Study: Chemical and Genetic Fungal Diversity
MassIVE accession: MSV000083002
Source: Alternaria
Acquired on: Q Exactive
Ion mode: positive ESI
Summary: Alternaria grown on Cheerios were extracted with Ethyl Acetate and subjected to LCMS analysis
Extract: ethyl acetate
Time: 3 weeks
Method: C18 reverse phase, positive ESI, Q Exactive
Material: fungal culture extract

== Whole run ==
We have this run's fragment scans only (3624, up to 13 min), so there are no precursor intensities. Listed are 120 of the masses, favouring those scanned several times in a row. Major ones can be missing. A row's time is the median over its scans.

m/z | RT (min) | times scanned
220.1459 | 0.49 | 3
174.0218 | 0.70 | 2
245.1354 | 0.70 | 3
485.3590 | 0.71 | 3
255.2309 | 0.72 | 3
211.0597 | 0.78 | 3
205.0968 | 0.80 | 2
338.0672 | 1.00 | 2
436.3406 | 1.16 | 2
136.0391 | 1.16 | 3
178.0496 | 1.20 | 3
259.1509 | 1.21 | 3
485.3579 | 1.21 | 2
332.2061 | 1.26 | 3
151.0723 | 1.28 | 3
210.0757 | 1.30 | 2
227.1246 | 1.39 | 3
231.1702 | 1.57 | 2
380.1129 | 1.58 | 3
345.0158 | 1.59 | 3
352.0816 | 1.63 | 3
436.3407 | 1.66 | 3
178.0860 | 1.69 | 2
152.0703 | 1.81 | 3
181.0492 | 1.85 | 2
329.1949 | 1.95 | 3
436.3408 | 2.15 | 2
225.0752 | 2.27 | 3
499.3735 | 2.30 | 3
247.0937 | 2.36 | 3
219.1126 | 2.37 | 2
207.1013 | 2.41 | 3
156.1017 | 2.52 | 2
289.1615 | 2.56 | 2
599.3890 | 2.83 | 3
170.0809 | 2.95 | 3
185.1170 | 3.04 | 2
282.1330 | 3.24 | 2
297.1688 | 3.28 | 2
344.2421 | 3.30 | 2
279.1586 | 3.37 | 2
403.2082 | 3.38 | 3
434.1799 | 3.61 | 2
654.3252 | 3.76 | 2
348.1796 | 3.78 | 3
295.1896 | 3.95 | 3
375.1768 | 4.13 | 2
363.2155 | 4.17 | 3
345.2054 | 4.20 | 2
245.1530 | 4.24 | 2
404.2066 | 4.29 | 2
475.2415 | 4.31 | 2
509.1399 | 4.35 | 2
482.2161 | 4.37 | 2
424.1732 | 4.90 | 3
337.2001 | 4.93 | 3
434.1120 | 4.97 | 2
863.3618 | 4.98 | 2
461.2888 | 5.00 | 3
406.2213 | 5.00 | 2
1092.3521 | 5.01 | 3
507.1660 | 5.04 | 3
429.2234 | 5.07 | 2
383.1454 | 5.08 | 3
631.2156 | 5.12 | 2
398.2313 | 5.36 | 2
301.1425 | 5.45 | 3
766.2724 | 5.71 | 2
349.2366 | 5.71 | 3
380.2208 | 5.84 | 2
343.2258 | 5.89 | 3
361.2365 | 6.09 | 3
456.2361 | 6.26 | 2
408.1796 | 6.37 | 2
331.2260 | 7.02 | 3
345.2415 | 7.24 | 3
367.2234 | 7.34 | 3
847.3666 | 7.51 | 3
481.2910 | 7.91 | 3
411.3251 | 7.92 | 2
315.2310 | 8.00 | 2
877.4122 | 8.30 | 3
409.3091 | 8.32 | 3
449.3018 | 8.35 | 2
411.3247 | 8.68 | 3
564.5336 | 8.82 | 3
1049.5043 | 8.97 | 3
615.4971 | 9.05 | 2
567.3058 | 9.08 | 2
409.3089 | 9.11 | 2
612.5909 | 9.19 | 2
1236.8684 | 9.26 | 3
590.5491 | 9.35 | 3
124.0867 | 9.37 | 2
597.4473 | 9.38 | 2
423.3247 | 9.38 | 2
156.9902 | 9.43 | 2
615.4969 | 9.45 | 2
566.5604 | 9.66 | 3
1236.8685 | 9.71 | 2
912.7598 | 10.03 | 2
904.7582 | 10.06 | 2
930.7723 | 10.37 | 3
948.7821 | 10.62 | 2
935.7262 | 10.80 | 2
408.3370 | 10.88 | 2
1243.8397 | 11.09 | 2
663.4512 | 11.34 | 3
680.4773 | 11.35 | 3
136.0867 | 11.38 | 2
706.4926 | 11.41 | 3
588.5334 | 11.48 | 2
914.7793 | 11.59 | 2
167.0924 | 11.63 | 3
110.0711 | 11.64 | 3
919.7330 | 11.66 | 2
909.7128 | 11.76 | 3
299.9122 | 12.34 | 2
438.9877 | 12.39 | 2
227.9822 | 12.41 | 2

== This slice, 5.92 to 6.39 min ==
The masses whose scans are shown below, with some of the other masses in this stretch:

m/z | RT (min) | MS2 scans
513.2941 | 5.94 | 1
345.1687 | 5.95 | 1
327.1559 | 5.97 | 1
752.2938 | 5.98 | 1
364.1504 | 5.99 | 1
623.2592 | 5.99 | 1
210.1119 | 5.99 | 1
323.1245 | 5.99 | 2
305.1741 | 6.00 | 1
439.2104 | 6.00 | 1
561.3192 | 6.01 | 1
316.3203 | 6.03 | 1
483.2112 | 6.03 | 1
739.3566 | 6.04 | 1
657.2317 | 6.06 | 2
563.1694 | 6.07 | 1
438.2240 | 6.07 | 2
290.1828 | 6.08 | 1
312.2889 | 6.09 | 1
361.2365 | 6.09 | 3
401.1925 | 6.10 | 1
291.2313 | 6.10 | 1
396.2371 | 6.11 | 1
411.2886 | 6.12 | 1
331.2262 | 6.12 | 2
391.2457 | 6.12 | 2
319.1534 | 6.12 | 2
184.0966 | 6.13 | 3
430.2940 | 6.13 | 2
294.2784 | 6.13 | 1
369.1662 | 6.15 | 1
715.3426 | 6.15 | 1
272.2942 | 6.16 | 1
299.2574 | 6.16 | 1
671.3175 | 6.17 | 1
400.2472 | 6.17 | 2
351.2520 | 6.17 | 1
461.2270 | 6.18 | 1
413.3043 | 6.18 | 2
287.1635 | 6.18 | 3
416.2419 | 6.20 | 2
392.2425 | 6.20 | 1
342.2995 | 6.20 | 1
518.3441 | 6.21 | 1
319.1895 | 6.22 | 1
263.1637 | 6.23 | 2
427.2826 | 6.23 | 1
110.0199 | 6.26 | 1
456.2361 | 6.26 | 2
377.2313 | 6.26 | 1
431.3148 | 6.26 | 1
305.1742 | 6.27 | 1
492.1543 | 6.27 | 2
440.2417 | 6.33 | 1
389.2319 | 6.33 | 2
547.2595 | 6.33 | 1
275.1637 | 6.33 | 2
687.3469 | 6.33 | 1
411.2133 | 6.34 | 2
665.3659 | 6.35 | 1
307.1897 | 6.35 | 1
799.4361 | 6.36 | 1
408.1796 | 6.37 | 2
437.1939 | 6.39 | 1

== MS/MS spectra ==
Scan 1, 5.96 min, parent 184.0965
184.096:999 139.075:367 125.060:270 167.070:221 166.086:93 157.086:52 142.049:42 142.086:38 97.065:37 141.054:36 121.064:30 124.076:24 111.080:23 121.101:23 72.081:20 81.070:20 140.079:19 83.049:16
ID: Likely formula C9H13NO3 ([M+H]+, ion C9H14NO3+). Confidence 0.93.
Peak formulas, by exact mass:
- 184.096: precursor
- 167.070: C9H11O3+
- 166.086: C9H12NO2+
- 157.086: C8H13O3+
- 142.086: C7H12NO2+
- 142.049: C6H8NO3+
- 141.054: C7H9O3+
- 139.075: C8H11O2+
- 125.060: C7H9O2+
- 124.076: C7H10NO+
- 121.064: C8H9O+
- 111.080: C7H11O+
- 97.065: C6H9O+
- 83.049: C5H7O+
- 81.070: C6H9+
- 72.081: C4H10N+
Structure candidates for C9H13NO3 [M+H]+, most likely first:
- 3-Aipta, CC(=O)C1=C(O)C(C(C)C)NC1=O: 15%
- none of these: 85%

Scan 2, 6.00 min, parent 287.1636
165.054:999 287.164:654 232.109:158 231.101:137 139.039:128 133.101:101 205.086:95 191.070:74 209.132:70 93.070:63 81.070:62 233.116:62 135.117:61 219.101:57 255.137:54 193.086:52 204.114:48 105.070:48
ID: Ion formula C18H23O3+; adduct and structure open. Confidence 0.99.
Peak formulas, by exact mass:
- 287.164: precursor
- 255.137: C17H19O2+
- 233.116: C14H17O3+
- 232.109: C14H16O3+•
- 231.101: C14H15O3+
- 219.101: C13H15O3+
- 209.132: C16H17+
- 205.086: C12H13O3+
- 193.086: C11H13O3+
- 191.070: C11H11O3+
- 165.054: C9H9O3+
- 139.039: C7H7O3+
- 135.117: C10H15+
- 133.101: C10H13+
- 105.070: C8H9+
- 93.070: C7H9+
- 81.070: C6H9+

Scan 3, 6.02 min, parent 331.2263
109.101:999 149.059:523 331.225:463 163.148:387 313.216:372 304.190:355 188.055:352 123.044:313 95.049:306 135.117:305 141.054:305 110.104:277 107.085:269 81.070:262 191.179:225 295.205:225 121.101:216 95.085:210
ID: Ion formula C21H31O3+; adduct and structure open. Confidence 1.00. Class: Prenol lipids.
Peak formulas, by exact mass:
- 331.225: precursor
- 313.216: C21H29O2+
- 295.205: C21H27O+
- 191.179: C14H23+
- 163.148: C12H19+
- 149.059: C9H9O2+
- 141.054: C7H9O3+
- 135.117: C10H15+
- 123.044: C7H7O2+
- 121.101: C9H13+
- 109.101: C8H13+
- 107.085: C8H11+
- 95.085: C7H11+
- 95.049: C6H7O+
- 81.070: C6H9+

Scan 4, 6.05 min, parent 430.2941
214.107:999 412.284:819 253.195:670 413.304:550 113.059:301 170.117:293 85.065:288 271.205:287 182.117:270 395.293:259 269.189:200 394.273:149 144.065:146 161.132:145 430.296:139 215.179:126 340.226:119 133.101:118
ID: Ion formula C26H40NO4+; adduct and structure open. Confidence 1.00.
Peak formulas, by exact mass:
- 430.296: precursor
- 412.284: C26H38NO3+
- 394.273: C26H36NO2+
- 340.226: C22H30NO2+
- 271.205: C19H27O+
- 269.189: C19H25O+
- 253.195: C19H25+
- 215.179: C16H23+
- 214.107: C10H16NO4+
- 182.117: C10H16NO2+
- 170.117: C9H16NO2+
- 161.132: C12H17+
- 144.065: C6H10NO3+
- 133.101: C10H13+
- 113.059: C6H9O2+
- 85.065: C5H9O+

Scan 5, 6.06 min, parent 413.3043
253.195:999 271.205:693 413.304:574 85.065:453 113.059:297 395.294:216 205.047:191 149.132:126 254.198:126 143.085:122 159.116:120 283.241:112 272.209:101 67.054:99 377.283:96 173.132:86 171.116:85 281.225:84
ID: Ion formula C27H41O3+; adduct and structure open. Confidence 1.00.
Peak formulas, by exact mass:
- 413.304: precursor
- 395.294: C27H39O2+
- 377.283: C27H37O+
- 283.241: C21H31+
- 281.225: C21H29+
- 271.205: C19H27O+
- 253.195: C19H25+
- 173.132: C13H17+
- 171.116: C13H15+
- 159.116: C12H15+
- 149.132: C11H17+
- 143.085: C11H11+
- 113.059: C6H9O2+
- 85.065: C5H9O+
- 67.054: C5H7+

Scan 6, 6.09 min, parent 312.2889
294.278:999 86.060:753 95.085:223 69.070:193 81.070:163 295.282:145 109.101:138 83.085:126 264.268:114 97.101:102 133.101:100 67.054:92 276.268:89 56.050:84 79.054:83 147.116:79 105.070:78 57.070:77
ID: A weak lead: SPB 19:2;O2, C19H37NO2, [M+H]+. Confidence 0.88.
Peak formulas, by exact mass:
- 294.278: C19H36NO+
- 276.268: C19H34N+
- 264.268: C18H34N+
- 147.116: C11H15+
- 133.101: C10H13+
- 109.101: C8H13+
- 105.070: C8H9+
- 97.101: C7H13+
- 95.085: C7H11+
- 86.060: C4H8NO+
- 83.085: C6H11+
- 81.070: C6H9+
- 79.054: C6H7+
- 69.070: C5H9+
- 67.054: C5H7+
- 57.070: C4H9+
- 56.050: C3H6N+

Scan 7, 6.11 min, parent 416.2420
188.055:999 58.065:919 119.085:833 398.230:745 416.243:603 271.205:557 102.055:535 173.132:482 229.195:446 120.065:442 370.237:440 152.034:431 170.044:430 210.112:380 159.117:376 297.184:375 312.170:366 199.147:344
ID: Likely formula C24H33NO5 ([M+H]+, ion C24H34NO5+). Confidence 0.87.
Peak formulas, by exact mass:
- 416.243: precursor
- 370.237: C23H32NO3+
- 297.184: C20H25O2+
- 271.205: C19H27O+
- 229.195: C17H25+
- 210.112: C11H16NO3+
- 199.147: C15H19+
- 188.055: C7H10NO5+
- 173.132: C13H17+
- 170.044: C7H8NO4+
- 159.117: C12H15+
- 152.034: C7H6NO3+
- 120.065: C4H10NO3+
- 119.085: C9H11+
- 102.055: C4H8NO2+
- 58.065: C3H8N+

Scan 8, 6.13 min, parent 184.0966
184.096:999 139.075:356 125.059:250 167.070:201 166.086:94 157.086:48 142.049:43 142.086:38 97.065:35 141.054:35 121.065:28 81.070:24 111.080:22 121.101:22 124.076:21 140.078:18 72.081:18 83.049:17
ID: Likely formula C9H13NO3 ([M+H]+, ion C9H14NO3+). Confidence 0.93.
Peak formulas, by exact mass:
- 184.096: precursor
- 167.070: C9H11O3+
- 166.086: C9H12NO2+
- 157.086: C8H13O3+
- 142.086: C7H12NO2+
- 142.049: C6H8NO3+
- 141.054: C7H9O3+
- 139.075: C8H11O2+
- 125.059: C7H9O2+
- 124.076: C7H10NO+
- 121.065: C8H9O+
- 111.080: C7H11O+
- 97.065: C6H9O+
- 83.049: C5H7O+
- 81.070: C6H9+
- 72.081: C4H10N+
Structure candidates for C9H13NO3 [M+H]+, most likely first:
- 3-Aipta, CC(=O)C1=C(O)C(C(C)C)NC1=O: 15%
- none of these: 85%

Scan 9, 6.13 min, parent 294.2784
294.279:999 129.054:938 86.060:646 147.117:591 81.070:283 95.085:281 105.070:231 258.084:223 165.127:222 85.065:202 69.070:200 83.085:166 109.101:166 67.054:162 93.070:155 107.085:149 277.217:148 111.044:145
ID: Appears at about the same time as scan 6, and together they fit one molecule, C19H37NO2, as [M+H]+ there and [M+H-H2O]+ here. The ion is then C19H36NO+.
Peak formulas, by exact mass:
- 294.279: precursor
- 165.127: C11H17O+
- 147.117: C11H15+
- 109.101: C8H13+
- 107.085: C8H11+
- 105.070: C8H9+
- 95.085: C7H11+
- 93.070: C7H9+
- 86.060: C4H8NO+
- 85.065: C5H9O+
- 83.085: C6H11+
- 81.070: C6H9+
- 69.070: C5H9+
- 67.054: C5H7+

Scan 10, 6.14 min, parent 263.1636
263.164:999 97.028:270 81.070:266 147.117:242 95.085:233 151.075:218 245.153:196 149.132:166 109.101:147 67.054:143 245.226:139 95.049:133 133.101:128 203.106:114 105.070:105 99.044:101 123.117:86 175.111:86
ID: Ion formula C16H23O3+; adduct and structure open. Confidence 1.00.
Peak formulas, by exact mass:
- 263.164: precursor
- 245.153: C16H21O2+
- 203.106: C13H15O2+
- 175.111: C12H15O+
- 151.075: C9H11O2+
- 149.132: C11H17+
- 147.117: C11H15+
- 133.101: C10H13+
- 123.117: C9H15+
- 109.101: C8H13+
- 105.070: C8H9+
- 99.044: C5H7O2+
- 97.028: C5H5O2+
- 95.085: C7H11+
- 95.049: C6H7O+
- 81.070: C6H9+
- 67.054: C5H7+
Structure candidates for C16H24O4 [M+H-H2O]+, most likely first:
- CC1CCCC=CC2CC(O)CC2C(O)C=CC(=O)O1: 28%
- none of these: 72%

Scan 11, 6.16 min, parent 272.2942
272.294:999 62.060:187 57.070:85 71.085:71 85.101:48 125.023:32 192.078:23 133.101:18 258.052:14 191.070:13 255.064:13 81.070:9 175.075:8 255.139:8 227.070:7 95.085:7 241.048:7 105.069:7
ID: Likely formula C17H37NO ([M+H]+, ion C17H38NO+). Confidence 0.94.
Peak formulas, by exact mass:
- 272.294: precursor
- 85.101: C6H13+
- 81.070: C6H9+
- 71.085: C5H11+
- 62.060: C2H8NO+
- 57.070: C4H9+
Structure candidates for C17H37NO [M+H]+, most likely first:
- CCCCCCCCCCCCCC(C)NCCO (in silico): 12%
- 2-pentadecoxyethanamine, CCCCCCCCCCCCCCCOCCN: 10%
- none of these: 78%

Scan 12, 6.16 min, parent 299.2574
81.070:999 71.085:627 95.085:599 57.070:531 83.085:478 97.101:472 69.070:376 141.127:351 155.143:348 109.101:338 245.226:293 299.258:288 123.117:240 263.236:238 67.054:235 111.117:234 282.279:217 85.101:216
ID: Likely formula C18H34O3 ([M+H]+, ion C18H35O3+). Confidence 0.84. Class: Fatty Acyls.
Peak formulas, by exact mass:
- 299.258: precursor
- 263.236: C18H31O+
- 245.226: C18H29+
- 155.143: C10H19O+
- 141.127: C9H17O+
- 123.117: C9H15+
- 111.117: C8H15+
- 109.101: C8H13+
- 97.101: C7H13+
- 95.085: C7H11+
- 85.101: C6H13+
- 83.085: C6H11+
- 81.070: C6H9+
- 71.085: C5H11+
- 69.070: C5H9+
- 67.054: C5H7+
- 57.070: C4H9+
Structure candidates for C18H34O3 [M+H]+, most likely first:
- 9-Oxooctadecanoic acid, CCCCCCCCCC(=O)CCCCCCCC(=O)O: 46%
- 10-Oxooctadecanoic acid, CCCCCCCCC(=O)CCCCCCCCC(=O)O: 5%
- FA 18:1+1O, CCCCCCCCC1OC1CCCCCCCC(=O)O: 4%
- none of these: 45%

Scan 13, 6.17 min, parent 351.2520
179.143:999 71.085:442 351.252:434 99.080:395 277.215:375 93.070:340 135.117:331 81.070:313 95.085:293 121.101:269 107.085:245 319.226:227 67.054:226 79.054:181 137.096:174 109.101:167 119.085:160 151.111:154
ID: Ion formula C21H35O4+; adduct and structure open. Confidence 1.00.
Peak formulas, by exact mass:
- 351.252: precursor
- 319.226: C20H31O3+
- 277.215: C18H29O2+
- 179.143: C12H19O+
- 151.111: C10H15O+
- 137.096: C9H13O+
- 135.117: C10H15+
- 121.101: C9H13+
- 119.085: C9H11+
- 109.101: C8H13+
- 107.085: C8H11+
- 99.080: C6H11O+
- 95.085: C7H11+
- 93.070: C7H9+
- 81.070: C6H9+
- 79.054: C6H7+
- 71.085: C5H11+
- 67.054: C5H7+

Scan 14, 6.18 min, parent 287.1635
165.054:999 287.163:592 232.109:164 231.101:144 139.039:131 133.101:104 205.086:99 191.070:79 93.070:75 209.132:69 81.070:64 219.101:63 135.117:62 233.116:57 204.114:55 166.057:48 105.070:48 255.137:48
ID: Ion formula C18H23O3+; adduct and structure open. May be an in-source fragment. Confidence 0.99.
Peak formulas, by exact mass:
- 287.163: precursor
- 255.137: C17H19O2+
- 233.116: C14H17O3+
- 232.109: C14H16O3+•
- 231.101: C14H15O3+
- 219.101: C13H15O3+
- 209.132: C16H17+
- 205.086: C12H13O3+
- 191.070: C11H11O3+
- 165.054: C9H9O3+
- 139.039: C7H7O3+
- 135.117: C10H15+
- 133.101: C10H13+
- 105.070: C8H9+
- 93.070: C7H9+
- 81.070: C6H9+

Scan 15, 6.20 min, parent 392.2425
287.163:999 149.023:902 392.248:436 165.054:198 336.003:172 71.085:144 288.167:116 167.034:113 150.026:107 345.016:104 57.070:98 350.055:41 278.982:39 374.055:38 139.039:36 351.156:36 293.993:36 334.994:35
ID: Likely formula C22H30O5 ([M+NH4]+, ion C22H34NO5+). Confidence 0.95.
Peak formulas, by exact mass:
- 287.163: C18H23O3+
- 167.034: C8H7O4+
- 165.054: C9H9O3+
- 149.023: C8H5O3+
- 71.085: C5H11+
- 57.070: C4H9+

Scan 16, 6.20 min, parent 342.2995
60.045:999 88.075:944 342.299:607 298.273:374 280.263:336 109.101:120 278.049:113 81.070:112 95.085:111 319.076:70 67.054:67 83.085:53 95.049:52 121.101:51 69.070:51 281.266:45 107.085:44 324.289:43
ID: Best ion formula, uncertain: C20H40NO3+. Confidence 0.81.
Peak formulas, by exact mass:
- 342.299: precursor
- 324.289: C20H38NO2+
- 298.273: C18H36NO2+
- 280.263: C18H34NO+
- 121.101: C9H13+
- 109.101: C8H13+
- 107.085: C8H11+
- 95.085: C7H11+
- 95.049: C6H7O+
- 88.075: C4H10NO+
- 83.085: C6H11+
- 81.070: C6H9+
- 69.070: C5H9+
- 67.054: C5H7+
- 60.045: C2H6NO+

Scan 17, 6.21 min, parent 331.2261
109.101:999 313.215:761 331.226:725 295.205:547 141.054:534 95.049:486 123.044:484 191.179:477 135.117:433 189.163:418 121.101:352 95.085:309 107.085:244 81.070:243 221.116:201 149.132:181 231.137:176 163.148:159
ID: Likely formula C21H30O3 ([M+H]+, ion C21H31O3+). Confidence 0.89. Class: Prenol lipids.
Peak formulas, by exact mass:
- 331.226: precursor
- 313.215: C21H29O2+
- 295.205: C21H27O+
- 231.137: C15H19O2+
- 191.179: C14H23+
- 189.163: C14H21+
- 163.148: C12H19+
- 149.132: C11H17+
- 141.054: C7H9O3+
- 135.117: C10H15+
- 123.044: C7H7O2+
- 121.101: C9H13+
- 109.101: C8H13+
- 107.085: C8H11+
- 95.085: C7H11+
- 95.049: C6H7O+
- 81.070: C6H9+

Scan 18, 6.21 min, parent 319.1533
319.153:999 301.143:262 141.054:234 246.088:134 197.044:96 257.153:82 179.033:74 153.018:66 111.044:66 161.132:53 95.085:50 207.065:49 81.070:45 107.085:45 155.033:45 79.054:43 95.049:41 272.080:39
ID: Best ion formula, uncertain: C18H23O5+. Confidence 0.81.
Peak formulas, by exact mass:
- 319.153: precursor
- 301.143: C18H21O4+
- 257.153: C17H21O2+
- 246.088: C14H14O4+•
- 207.065: C11H11O4+
- 197.044: C9H9O5+
- 179.033: C9H7O4+
- 161.132: C12H17+
- 155.033: C7H7O4+
- 153.018: C7H5O4+
- 141.054: C7H9O3+
- 111.044: C6H7O2+
- 107.085: C8H11+
- 95.085: C7H11+
- 95.049: C6H7O+
- 81.070: C6H9+
- 79.054: C6H7+

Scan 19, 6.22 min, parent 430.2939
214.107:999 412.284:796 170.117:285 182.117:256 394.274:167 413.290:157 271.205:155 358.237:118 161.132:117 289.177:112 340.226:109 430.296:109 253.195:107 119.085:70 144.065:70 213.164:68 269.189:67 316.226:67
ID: Level 3: C26H39NO4 | [M+H]+ | CCC(C)c1c(O)c(C(=O)C2C3C(C)CC(C)CC3C=CC2C2(C)OC2C)c(O)n1C or isomer.
Peak formulas, by exact mass:
- 430.296: precursor
- 412.284: C26H38NO3+
- 394.274: C26H36NO2+
- 358.237: C22H32NO3+
- 340.226: C22H30NO2+
- 316.226: C20H30NO2+
- 214.107: C10H16NO4+
- 213.164: C16H21+
- 182.117: C10H16NO2+
- 170.117: C9H16NO2+
- 161.132: C12H17+
- 119.085: C9H11+

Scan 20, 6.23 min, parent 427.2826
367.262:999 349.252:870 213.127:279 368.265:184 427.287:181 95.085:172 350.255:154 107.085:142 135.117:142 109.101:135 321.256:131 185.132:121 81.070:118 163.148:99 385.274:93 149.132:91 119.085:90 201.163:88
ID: Ion formula C27H39O4+; adduct and structure open. Confidence 0.99.
Peak formulas, by exact mass:
- 427.287: precursor
- 385.274: C25H37O3+
- 367.262: C25H35O2+
- 349.252: C25H33O+
- 321.256: C24H33+
- 213.127: C15H17O+
- 201.163: C15H21+
- 185.132: C14H17+
- 163.148: C12H19+
- 149.132: C11H17+
- 135.117: C10H15+
- 119.085: C9H11+
- 109.101: C8H13+
- 107.085: C8H11+
- 95.085: C7H11+
- 81.070: C6H9+

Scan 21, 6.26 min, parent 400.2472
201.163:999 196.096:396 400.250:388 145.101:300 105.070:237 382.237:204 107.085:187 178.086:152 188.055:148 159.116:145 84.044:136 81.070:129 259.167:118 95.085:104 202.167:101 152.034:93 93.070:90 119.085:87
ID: Formula C24H33NO4, ion [M+H]+. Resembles Altersetin (CC(O)C1N=C(O)C(=C(O)C2(C)C(C=CC=CC)C=CC3CC(C)CCC32)C1=O) but not peak for peak; possibly an isomer. The spectrum does not separate it from CC=CC=CC1C=CC2CC(C)CCC2C1(C)C(=O)c1c(O)[nH]c(C(C)O)c1O. Compound class: Organoheterocyclic compounds > Pyrrolines.
Peak formulas, by exact mass:
- 400.250: precursor
- 382.237: C24H32NO3+
- 201.163: C15H21+
- 196.096: C10H14NO3+
- 178.086: C10H12NO2+
- 159.116: C12H15+
- 152.034: C7H6NO3+
- 145.101: C11H13+
- 119.085: C9H11+
- 107.085: C8H11+
- 105.070: C8H9+
- 95.085: C7H11+
- 93.070: C7H9+
- 84.044: C4H6NO+
- 81.070: C6H9+

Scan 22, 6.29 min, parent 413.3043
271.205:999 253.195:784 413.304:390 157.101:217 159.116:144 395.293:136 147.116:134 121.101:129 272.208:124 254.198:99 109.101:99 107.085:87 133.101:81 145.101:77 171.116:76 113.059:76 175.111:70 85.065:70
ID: Ion formula C27H41O3+; adduct and structure open. Confidence 0.99. Class: Steroids and steroid derivatives.
Peak formulas, by exact mass:
- 413.304: precursor
- 395.293: C27H39O2+
- 271.205: C19H27O+
- 253.195: C19H25+
- 175.111: C12H15O+
- 171.116: C13H15+
- 159.116: C12H15+
- 157.101: C12H13+
- 147.116: C11H15+
- 145.101: C11H13+
- 133.101: C10H13+
- 121.101: C9H13+
- 113.059: C6H9O2+
- 109.101: C8H13+
- 107.085: C8H11+
- 85.065: C5H9O+

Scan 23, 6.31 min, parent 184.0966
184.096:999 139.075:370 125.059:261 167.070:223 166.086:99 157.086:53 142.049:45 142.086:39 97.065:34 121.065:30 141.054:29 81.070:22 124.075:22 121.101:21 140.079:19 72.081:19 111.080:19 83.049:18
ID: Likely formula C9H13NO3 ([M+H]+, ion C9H14NO3+). Confidence 0.93.
Peak formulas, by exact mass:
- 184.096: precursor
- 167.070: C9H11O3+
- 166.086: C9H12NO2+
- 157.086: C8H13O3+
- 142.086: C7H12NO2+
- 142.049: C6H8NO3+
- 141.054: C7H9O3+
- 139.075: C8H11O2+
- 125.059: C7H9O2+
- 124.075: C7H10NO+
- 121.065: C8H9O+
- 111.080: C7H11O+
- 97.065: C6H9O+
- 83.049: C5H7O+
- 81.070: C6H9+
- 72.081: C4H10N+
Structure candidates for C9H13NO3 [M+H]+, most likely first:
- 3-Aipta, CC(=O)C1=C(O)C(C(C)C)NC1=O: 15%
- none of these: 85%

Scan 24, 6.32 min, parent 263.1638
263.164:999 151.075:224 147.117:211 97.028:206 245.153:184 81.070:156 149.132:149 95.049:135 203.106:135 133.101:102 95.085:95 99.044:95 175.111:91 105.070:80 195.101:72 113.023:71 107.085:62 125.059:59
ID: Ion formula C16H23O3+; adduct and structure open. Confidence 1.00.
Peak formulas, by exact mass:
- 263.164: precursor
- 245.153: C16H21O2+
- 203.106: C13H15O2+
- 195.101: C11H15O3+
- 175.111: C12H15O+
- 151.075: C9H11O2+
- 149.132: C11H17+
- 147.117: C11H15+
- 133.101: C10H13+
- 125.059: C7H9O2+
- 113.023: C5H5O3+
- 107.085: C8H11+
- 105.070: C8H9+
- 99.044: C5H7O2+
- 97.028: C5H5O2+
- 95.085: C7H11+
- 95.049: C6H7O+
- 81.070: C6H9+
Structure candidates for C16H24O4 [M+H-H2O]+, most likely first:
- CC1CCCC=CC2CC(O)CC2C(O)C=CC(=O)O1: 28%
- none of these: 72%

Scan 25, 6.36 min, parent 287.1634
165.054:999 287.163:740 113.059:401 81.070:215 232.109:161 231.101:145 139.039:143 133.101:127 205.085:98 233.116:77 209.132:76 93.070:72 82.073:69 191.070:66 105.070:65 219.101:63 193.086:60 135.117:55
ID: Ion formula C18H23O3+; adduct and structure open. Confidence 0.99.
Peak formulas, by exact mass:
- 287.163: precursor
- 233.116: C14H17O3+
- 232.109: C14H16O3+•
- 231.101: C14H15O3+
- 219.101: C13H15O3+
- 209.132: C16H17+
- 205.085: C12H13O3+
- 193.086: C11H13O3+
- 191.070: C11H11O3+
- 165.054: C9H9O3+
- 139.039: C7H7O3+
- 135.117: C10H15+
- 133.101: C10H13+
- 113.059: C6H9O2+
- 105.070: C8H9+
- 93.070: C7H9+
- 81.070: C6H9+

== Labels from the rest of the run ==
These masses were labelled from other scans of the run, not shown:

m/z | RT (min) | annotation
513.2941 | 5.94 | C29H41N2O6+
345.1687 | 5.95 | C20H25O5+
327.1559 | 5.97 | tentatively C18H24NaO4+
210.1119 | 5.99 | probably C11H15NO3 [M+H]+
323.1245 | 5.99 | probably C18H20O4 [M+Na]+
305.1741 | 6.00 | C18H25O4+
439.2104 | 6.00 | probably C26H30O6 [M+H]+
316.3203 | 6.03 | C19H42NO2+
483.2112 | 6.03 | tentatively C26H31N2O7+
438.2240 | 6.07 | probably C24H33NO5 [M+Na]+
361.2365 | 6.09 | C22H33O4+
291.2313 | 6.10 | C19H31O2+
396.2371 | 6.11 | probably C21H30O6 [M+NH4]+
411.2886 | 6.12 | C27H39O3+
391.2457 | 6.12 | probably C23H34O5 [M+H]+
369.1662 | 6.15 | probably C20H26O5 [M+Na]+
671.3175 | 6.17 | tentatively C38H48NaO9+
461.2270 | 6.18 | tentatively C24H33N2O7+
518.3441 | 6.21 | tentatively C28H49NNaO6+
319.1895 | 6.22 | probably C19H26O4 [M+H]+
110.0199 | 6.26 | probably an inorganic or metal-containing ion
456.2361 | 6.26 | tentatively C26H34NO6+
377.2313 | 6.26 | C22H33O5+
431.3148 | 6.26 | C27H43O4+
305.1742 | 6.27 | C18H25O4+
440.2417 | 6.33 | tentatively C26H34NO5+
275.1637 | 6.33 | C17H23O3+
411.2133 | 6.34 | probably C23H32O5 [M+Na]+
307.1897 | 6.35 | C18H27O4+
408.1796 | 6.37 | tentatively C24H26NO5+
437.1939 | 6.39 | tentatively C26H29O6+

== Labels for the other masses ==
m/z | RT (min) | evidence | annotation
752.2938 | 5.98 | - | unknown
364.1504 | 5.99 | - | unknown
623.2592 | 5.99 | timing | probably [2M+Na]+ of the molecule that gives 323.1245 (C18H20O4)
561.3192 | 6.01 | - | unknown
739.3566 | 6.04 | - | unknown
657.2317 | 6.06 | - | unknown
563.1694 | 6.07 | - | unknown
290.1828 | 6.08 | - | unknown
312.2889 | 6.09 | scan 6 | tentatively SPB 19:2;O2, C19H37NO2 [M+H]+
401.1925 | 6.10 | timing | probably [M+Na]+ of the molecule that gives 396.2371 (C21H30O6)
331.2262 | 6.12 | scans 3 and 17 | probably C21H30O3 [M+H]+
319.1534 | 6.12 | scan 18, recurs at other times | tentatively C18H23O5+ (perhaps background, or a peak's tail)
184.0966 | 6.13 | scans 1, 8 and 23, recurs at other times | probably C9H13NO3 [M+H]+ (perhaps background, or a peak's tail)
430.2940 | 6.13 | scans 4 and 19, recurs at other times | tentatively CCC(C)c1c(O)c(C(=O)C2C3C(C)CC(C)CC3C=CC2C2(C)OC2C)c(O)n1C or an isomer, C26H39NO4 [M+H]+ (perhaps background, or a peak's tail)
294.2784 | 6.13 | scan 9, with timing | probably [M+H-H2O]+ of the molecule that gives 312.2889 (tentatively SPB 19:2;O2)
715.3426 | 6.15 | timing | probably [2M+Na]+ of the molecule that gives 369.1662 (C20H26O5)
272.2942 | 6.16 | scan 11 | probably C17H37NO [M+H]+
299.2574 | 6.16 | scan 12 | probably C18H34O3 [M+H]+
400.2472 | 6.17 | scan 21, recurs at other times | tentatively Altersetin or an isomer, C24H33NO4 [M+H]+ (perhaps background, or a peak's tail)
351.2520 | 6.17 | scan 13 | C21H35O4+
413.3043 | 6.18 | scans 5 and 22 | C27H41O3+
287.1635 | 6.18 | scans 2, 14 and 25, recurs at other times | C18H23O3+ (perhaps background, or a peak's tail)
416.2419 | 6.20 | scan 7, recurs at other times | probably C24H33NO5 [M+H]+ (perhaps background, or a peak's tail)
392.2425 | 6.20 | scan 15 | probably C22H30O5 [M+NH4]+
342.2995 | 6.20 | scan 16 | tentatively C20H40NO3+
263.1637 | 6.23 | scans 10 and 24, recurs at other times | C16H23O3+ (perhaps background, or a peak's tail)
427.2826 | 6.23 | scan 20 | C27H39O4+
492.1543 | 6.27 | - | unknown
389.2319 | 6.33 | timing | probably [M+H]+ of the molecule that gives 411.2133 (C23H32O5)
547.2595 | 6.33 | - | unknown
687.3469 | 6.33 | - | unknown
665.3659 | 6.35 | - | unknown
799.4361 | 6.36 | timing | probably [2M+Na]+ of the molecule that gives 411.2133 (C23H32O5)

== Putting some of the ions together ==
- At 5.99 min, 2 masses probably come from one molecule, C18H20O4: 323.1245 [M+Na]+ and 623.2592 [2M+Na]+.
- At 6.09 min, 2 masses probably come from one molecule, tentatively SPB 19:2;O2 (C19H37NO2): 312.2889 [M+H]+ and 294.2784 [M+H-H2O]+.
- At 6.11 min, 2 masses probably come from one molecule, C21H30O6: 396.2371 [M+NH4]+ and 401.1925 [M+Na]+.
- At 6.15 min, 2 masses probably come from one molecule, C20H26O5: 369.1662 [M+Na]+ and 715.3426 [2M+Na]+.
- At 6.34 min, 3 masses probably come from one molecule, C23H32O5: 411.2133 [M+Na]+, 389.2319 [M+H]+ and 799.4361 [2M+Na]+.